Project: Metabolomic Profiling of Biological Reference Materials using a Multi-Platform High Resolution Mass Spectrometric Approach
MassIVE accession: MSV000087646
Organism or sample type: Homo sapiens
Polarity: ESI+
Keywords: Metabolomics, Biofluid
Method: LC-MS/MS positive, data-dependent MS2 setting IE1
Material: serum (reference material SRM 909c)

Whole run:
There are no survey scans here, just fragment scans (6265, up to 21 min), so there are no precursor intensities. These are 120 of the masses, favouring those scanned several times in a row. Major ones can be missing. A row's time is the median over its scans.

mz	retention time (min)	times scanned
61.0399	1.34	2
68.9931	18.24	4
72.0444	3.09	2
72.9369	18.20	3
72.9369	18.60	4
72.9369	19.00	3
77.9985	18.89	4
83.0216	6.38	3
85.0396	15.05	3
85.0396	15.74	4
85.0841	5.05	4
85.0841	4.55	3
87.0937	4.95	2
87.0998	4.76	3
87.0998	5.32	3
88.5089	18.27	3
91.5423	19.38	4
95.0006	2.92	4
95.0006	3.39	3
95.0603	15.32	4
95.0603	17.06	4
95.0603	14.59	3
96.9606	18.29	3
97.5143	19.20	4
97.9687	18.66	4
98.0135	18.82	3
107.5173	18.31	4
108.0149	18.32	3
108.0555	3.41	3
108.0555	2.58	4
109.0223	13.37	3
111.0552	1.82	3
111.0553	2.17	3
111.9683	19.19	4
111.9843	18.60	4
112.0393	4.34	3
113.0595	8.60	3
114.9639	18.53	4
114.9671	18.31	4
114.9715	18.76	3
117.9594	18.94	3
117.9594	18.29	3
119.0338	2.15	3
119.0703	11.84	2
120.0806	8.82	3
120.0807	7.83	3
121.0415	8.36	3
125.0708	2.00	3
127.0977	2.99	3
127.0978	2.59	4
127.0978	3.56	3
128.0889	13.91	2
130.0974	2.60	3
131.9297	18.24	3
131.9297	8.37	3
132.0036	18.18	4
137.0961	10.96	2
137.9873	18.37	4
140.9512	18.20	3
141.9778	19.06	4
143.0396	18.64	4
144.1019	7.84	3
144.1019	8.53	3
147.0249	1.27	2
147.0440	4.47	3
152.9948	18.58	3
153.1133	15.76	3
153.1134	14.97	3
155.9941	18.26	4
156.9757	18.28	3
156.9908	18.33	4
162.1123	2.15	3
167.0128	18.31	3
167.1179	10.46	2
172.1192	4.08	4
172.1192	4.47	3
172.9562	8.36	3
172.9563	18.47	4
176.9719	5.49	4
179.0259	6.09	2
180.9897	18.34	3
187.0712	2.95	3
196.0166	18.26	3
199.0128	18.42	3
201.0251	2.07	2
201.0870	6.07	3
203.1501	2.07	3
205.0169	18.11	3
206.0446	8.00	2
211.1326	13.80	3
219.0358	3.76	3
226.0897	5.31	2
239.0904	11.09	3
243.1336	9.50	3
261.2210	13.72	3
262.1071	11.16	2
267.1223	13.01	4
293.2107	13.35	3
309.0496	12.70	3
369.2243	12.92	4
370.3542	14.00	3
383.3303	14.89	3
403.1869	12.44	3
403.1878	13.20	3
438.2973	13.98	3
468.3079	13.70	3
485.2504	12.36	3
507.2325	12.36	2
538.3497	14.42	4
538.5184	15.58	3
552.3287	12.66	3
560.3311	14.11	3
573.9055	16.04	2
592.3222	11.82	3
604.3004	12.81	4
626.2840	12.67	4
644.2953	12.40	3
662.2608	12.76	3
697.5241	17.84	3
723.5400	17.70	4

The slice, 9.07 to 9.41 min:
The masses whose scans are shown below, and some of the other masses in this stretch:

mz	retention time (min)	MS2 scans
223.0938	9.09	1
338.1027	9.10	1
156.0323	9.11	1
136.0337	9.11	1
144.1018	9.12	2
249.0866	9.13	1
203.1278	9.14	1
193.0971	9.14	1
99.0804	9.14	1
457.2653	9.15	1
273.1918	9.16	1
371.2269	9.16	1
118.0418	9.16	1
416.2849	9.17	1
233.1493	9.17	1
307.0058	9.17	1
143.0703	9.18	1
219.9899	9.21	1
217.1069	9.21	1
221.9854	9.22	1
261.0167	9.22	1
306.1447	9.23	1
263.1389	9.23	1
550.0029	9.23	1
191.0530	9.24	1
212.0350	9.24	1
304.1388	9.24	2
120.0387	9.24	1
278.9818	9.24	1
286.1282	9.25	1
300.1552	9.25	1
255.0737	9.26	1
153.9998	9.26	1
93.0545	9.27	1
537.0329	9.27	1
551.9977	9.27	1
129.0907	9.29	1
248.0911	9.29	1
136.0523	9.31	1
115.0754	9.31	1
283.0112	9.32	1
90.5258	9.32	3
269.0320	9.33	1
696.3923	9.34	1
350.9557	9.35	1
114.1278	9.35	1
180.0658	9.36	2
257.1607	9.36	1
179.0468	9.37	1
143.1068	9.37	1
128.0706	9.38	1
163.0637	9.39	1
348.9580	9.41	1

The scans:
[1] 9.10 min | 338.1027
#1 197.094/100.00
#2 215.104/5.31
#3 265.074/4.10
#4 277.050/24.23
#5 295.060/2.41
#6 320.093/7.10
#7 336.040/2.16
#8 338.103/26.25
Tentative formulas, best first: C14H21NNaO5S+, score 0.23. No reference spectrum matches.

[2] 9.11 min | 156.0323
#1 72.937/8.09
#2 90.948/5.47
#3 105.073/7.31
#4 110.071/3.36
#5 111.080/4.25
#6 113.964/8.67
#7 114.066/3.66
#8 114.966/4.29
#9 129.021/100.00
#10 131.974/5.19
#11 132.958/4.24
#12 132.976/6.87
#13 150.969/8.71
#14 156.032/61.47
Tentative composition C6H7ClN3+. Estimated probability 0.71.
Peak assignments:
156.032: C6H7ClN3+ (precursor)
129.021: C5H6ClN2+ loss of HCN

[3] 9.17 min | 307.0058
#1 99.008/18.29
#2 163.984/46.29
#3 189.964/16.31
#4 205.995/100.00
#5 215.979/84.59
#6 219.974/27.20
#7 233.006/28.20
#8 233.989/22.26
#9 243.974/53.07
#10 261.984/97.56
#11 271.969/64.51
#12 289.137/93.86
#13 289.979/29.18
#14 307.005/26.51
Reads as inorganic or metal-containing ion. Estimated probability 0.80.

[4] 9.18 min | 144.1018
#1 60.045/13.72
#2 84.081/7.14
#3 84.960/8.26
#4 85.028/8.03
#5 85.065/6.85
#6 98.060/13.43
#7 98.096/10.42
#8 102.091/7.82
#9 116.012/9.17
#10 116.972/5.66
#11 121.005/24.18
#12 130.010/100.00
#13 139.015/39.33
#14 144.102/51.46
Tentative composition C7H14NO2+. Some main peaks are unassigned, so the spectrum may be mixed.

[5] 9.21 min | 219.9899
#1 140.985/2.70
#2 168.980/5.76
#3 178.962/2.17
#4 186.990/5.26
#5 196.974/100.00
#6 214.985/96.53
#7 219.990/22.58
Reads as inorganic or metal-containing ion. Estimated probability 0.80.

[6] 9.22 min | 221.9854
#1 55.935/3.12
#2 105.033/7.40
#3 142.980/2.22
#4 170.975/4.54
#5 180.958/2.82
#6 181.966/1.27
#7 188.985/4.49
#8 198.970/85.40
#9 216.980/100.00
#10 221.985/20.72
Reads as inorganic or metal-containing ion. Estimated probability 0.65.

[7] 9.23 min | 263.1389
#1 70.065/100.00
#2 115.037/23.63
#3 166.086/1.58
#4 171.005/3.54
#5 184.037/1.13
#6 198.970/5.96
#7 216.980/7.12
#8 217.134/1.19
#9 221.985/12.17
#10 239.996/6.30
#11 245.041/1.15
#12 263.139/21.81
[M+H]+ of C14H18N2O3; a weak lead is Prolylyphenylalanine, O=C(O)C(Cc1ccccc1)NC(=O)C1CCCN1 or something close to it. Estimated probability 0.57.
Peak assignments:
263.139: C14H19N2O3+ (precursor)
70.065: C4H8N+

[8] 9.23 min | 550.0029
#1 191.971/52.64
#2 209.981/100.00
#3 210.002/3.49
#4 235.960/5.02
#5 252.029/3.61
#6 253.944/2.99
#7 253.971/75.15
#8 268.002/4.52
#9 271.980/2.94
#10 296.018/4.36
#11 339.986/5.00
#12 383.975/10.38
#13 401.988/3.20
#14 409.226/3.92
Reads as inorganic or metal-containing ion. Estimated probability 0.65.

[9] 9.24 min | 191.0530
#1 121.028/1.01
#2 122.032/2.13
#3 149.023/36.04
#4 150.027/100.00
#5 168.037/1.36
Tentative composition C10H8NO3+. What was isolated is the M+1 isotope of that ion.

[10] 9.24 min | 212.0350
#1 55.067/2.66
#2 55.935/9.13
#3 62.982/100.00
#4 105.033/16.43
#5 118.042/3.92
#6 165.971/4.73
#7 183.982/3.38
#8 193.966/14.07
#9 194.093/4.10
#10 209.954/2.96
Reads as inorganic or metal-containing ion. Estimated probability 0.65.

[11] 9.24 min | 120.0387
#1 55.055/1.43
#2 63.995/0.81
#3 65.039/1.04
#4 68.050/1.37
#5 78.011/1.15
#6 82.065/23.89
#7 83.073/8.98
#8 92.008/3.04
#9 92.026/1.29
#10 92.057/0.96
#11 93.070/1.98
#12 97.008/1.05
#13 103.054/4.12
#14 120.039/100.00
Neutral losses: C2H4 to 92.008. No formula scored well. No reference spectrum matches.

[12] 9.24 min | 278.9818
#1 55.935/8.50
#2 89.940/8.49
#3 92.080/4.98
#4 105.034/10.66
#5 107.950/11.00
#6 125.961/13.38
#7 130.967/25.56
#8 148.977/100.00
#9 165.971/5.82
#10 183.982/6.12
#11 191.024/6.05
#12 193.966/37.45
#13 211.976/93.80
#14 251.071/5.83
Reads as inorganic or metal-containing ion. Estimated probability 0.80.

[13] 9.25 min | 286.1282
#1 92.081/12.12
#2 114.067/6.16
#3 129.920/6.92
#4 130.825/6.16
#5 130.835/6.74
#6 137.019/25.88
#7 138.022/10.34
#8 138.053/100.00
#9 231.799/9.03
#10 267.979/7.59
Tentative composition C13H20NO6+. Estimated probability 0.51.

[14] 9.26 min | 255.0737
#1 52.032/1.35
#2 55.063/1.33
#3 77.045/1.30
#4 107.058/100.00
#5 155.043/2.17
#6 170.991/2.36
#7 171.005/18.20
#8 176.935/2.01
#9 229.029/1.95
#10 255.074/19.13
Tentative composition C12H12N2NaO3+. Estimated probability 0.51.
Candidates for C12H12N2O3 [M+Na]+, with the chance of each:
2-(1-cyanopropan-2-ylcarbamoyl)benzoic acid, CC(CC#N)NC(=O)c1ccccc1C(=O)O, p=13%
not listed, p=87%
Peak assignments:
255.074: C12H12N2NaO3+ (precursor)
107.058: C4H8N2Na+

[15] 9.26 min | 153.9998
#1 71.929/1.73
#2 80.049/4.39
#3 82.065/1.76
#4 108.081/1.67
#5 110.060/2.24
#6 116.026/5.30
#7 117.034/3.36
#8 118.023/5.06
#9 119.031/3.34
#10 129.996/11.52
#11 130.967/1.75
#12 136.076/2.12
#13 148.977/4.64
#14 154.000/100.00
Neutral losses: HCl to 118.023. No formula scored well. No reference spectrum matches.

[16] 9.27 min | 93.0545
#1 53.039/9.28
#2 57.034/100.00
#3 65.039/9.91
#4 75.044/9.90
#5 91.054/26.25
Likely Glycerol, OCC(O)CO (C3H8O3, [M+H]+). Estimated probability 0.82. Likely class: Organooxygen compounds.
Candidates for C3H8O3 [M+H]+, with the chance of each:
Glycerol, OCC(O)CO, p=82%
not listed, p=18%
Peak assignments:
75.044: C3H7O2+ loss of H2O
57.034: C3H5O+ loss of 2 H2O

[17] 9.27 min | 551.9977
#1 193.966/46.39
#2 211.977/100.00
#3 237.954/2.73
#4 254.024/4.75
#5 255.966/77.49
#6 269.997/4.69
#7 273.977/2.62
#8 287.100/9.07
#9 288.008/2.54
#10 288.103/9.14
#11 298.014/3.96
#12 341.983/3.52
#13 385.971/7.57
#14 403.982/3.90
Reads as inorganic or metal-containing ion. Estimated probability 0.80.

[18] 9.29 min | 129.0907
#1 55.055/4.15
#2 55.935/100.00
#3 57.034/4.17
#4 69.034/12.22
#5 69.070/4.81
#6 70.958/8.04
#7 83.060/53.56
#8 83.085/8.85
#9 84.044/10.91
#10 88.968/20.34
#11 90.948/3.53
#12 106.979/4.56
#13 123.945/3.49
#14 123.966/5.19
The ion is C7H13O2+. Some main peaks are unassigned, so the spectrum may be mixed.

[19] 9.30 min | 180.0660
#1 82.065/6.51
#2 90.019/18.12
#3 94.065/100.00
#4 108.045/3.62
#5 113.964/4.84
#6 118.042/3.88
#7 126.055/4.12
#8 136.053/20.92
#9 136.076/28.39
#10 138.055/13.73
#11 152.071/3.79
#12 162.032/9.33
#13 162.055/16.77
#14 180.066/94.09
Likely 4-Acetamidobenzoic acid, CC(=O)Nc1ccc(C(=O)O)cc1 (C9H9NO3, [M+H]+). Estimated probability 0.71.
Candidates for C9H9NO3 [M+H]+, with the chance of each:
4-Acetamidobenzoic acid, CC(=O)Nc1ccc(C(=O)O)cc1, p=71%
not listed, p=29%
Peak assignments:
180.066: C9H10NO3+ (precursor)
162.055: C9H8NO2+ loss of H2O
138.055: C7H8NO2+ loss of C2H2O
136.076: C8H10NO+ loss of CO2
136.053: C8H8O2+•
126.055: C6H8NO2+ loss of C3H2O
94.065: C6H8N+ loss of C3H2O3
90.019: C2H4NO3+ loss of C7H6
82.065: C5H8N+ loss of C4H2O3

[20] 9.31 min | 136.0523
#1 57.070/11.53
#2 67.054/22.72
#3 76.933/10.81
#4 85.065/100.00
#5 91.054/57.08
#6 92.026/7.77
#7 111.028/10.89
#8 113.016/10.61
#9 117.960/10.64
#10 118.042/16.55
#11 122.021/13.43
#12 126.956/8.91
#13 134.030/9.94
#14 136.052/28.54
Neutral losses: H2O to 118.042. Small ions: 91.054 C7H7+, 85.065 C5H9O+, 67.054 C5H7+, 57.070 C4H9+. Often a marker: 91.054 (benzyl or tropylium); isomers are possible. No formula scored well. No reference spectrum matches.

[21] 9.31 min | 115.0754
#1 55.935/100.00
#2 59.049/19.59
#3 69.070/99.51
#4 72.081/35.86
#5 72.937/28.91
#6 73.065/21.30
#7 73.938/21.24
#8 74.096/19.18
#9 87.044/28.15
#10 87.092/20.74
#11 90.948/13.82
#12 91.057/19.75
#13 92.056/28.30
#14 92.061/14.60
Likely formula C6H10O2 ([M+H]+, ion C6H11O2+). Some main peaks are unassigned, so the spectrum may be mixed.

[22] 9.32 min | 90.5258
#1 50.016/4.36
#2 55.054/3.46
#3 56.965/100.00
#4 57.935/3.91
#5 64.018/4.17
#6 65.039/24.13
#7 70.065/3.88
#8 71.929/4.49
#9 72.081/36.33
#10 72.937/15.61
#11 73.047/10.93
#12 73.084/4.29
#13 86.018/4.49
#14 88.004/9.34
No formula scored well. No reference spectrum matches.

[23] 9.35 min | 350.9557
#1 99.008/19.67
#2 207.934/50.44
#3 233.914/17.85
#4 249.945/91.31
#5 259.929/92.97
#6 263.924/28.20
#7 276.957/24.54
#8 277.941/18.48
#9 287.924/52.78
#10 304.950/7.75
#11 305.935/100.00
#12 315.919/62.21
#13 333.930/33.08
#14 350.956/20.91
Reads as inorganic or metal-containing ion. Estimated probability 0.80.

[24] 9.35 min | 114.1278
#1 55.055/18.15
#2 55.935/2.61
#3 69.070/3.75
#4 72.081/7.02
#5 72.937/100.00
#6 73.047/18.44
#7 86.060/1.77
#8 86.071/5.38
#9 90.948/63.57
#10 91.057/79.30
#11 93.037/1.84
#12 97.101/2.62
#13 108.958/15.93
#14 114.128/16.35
The ion is C7H16N+. Some main peaks are unassigned, so the spectrum may be mixed.

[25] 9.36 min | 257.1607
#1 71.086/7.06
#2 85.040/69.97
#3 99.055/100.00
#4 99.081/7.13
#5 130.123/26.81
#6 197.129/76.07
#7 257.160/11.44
Tentative formulas, best first: C11H21N4O3+, score 0.82. If right, neutral C11H20N4O3, [M+H]+. If C11H21N4O3+: fragment formulas: 197.129 C10H17N2O2+, 130.123 C7H16NO+, 99.081 C6H11O+, 99.055 C4H7N2O+, 85.040 C3H5N2O+, 71.086 C5H11+. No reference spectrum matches.

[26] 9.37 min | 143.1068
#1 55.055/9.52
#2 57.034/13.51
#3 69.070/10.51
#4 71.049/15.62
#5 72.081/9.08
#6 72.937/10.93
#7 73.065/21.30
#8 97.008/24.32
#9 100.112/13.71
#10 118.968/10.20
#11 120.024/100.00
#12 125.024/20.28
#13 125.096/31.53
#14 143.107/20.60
Tentative composition C8H15O2+. This spectrum alone may not be enough to confirm it.

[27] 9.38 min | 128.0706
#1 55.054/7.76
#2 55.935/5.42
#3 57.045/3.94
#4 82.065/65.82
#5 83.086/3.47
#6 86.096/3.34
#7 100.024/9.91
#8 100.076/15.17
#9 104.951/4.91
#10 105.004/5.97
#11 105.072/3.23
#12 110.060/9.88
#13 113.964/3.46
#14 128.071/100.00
The ion is C6H10NO2+. This scan alone may not settle the call. Estimated probability 0.97.
Peak assignments:
128.071: C6H10NO2+ (precursor)
110.060: C6H8NO+ loss of H2O
100.076: C5H10NO+ loss of CO
82.065: C5H8N+ loss of CH2O2
55.054: C4H7+ loss of C2H3NO2

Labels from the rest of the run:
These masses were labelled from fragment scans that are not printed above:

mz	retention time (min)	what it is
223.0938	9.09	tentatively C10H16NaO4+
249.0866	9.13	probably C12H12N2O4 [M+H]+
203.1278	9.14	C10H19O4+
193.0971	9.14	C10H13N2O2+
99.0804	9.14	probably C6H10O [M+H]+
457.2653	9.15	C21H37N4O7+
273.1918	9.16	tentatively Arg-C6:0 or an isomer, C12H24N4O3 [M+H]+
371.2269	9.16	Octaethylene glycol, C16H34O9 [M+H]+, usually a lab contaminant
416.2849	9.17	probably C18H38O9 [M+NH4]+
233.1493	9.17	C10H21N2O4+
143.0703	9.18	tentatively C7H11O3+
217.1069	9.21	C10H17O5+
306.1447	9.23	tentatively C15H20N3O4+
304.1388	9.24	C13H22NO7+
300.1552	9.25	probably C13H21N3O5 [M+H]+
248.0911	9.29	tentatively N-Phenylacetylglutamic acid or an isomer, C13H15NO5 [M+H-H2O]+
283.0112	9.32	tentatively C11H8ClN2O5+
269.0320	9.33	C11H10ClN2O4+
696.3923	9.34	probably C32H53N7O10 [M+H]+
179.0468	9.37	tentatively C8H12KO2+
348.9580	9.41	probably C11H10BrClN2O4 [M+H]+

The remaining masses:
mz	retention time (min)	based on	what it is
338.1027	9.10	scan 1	unassigned
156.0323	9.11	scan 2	tentatively C6H7ClN3+
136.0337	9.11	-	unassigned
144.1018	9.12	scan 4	tentatively C7H14NO2+ (the spectrum may be mixed)
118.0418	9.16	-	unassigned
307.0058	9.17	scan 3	probably an inorganic or metal-containing ion
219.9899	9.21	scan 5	probably an inorganic or metal-containing ion
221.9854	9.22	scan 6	probably an inorganic or metal-containing ion
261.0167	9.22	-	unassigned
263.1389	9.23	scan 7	tentatively Prolylyphenylalanine or an isomer, C14H18N2O3 [M+H]+
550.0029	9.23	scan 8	probably an inorganic or metal-containing ion
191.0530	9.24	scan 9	perhaps an isotope peak of C10H8NO3+
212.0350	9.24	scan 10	probably an inorganic or metal-containing ion
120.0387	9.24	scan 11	unassigned
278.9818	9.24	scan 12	probably an inorganic or metal-containing ion
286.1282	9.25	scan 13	tentatively C13H20NO6+
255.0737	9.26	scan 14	tentatively C12H12N2NaO3+
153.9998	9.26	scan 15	unassigned
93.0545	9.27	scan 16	likely Glycerol, C3H8O3 [M+H]+
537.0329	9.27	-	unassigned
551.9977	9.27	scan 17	probably an inorganic or metal-containing ion
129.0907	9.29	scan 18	probably C7H13O2+ (the spectrum may be mixed)
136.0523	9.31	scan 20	unassigned
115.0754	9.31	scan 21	probably C6H10O2 [M+H]+ (the spectrum may be mixed)
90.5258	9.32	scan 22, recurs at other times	unassigned (perhaps background, or a peak's tail)
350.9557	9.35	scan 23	probably an inorganic or metal-containing ion
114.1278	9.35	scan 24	probably C7H16N+ (the spectrum may be mixed)
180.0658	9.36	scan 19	likely 4-Acetamidobenzoic acid, C9H9NO3 [M+H]+
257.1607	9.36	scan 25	unassigned
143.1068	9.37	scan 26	tentatively C8H15O2+
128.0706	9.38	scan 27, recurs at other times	probably C6H10NO2+ (perhaps background, or a peak's tail)
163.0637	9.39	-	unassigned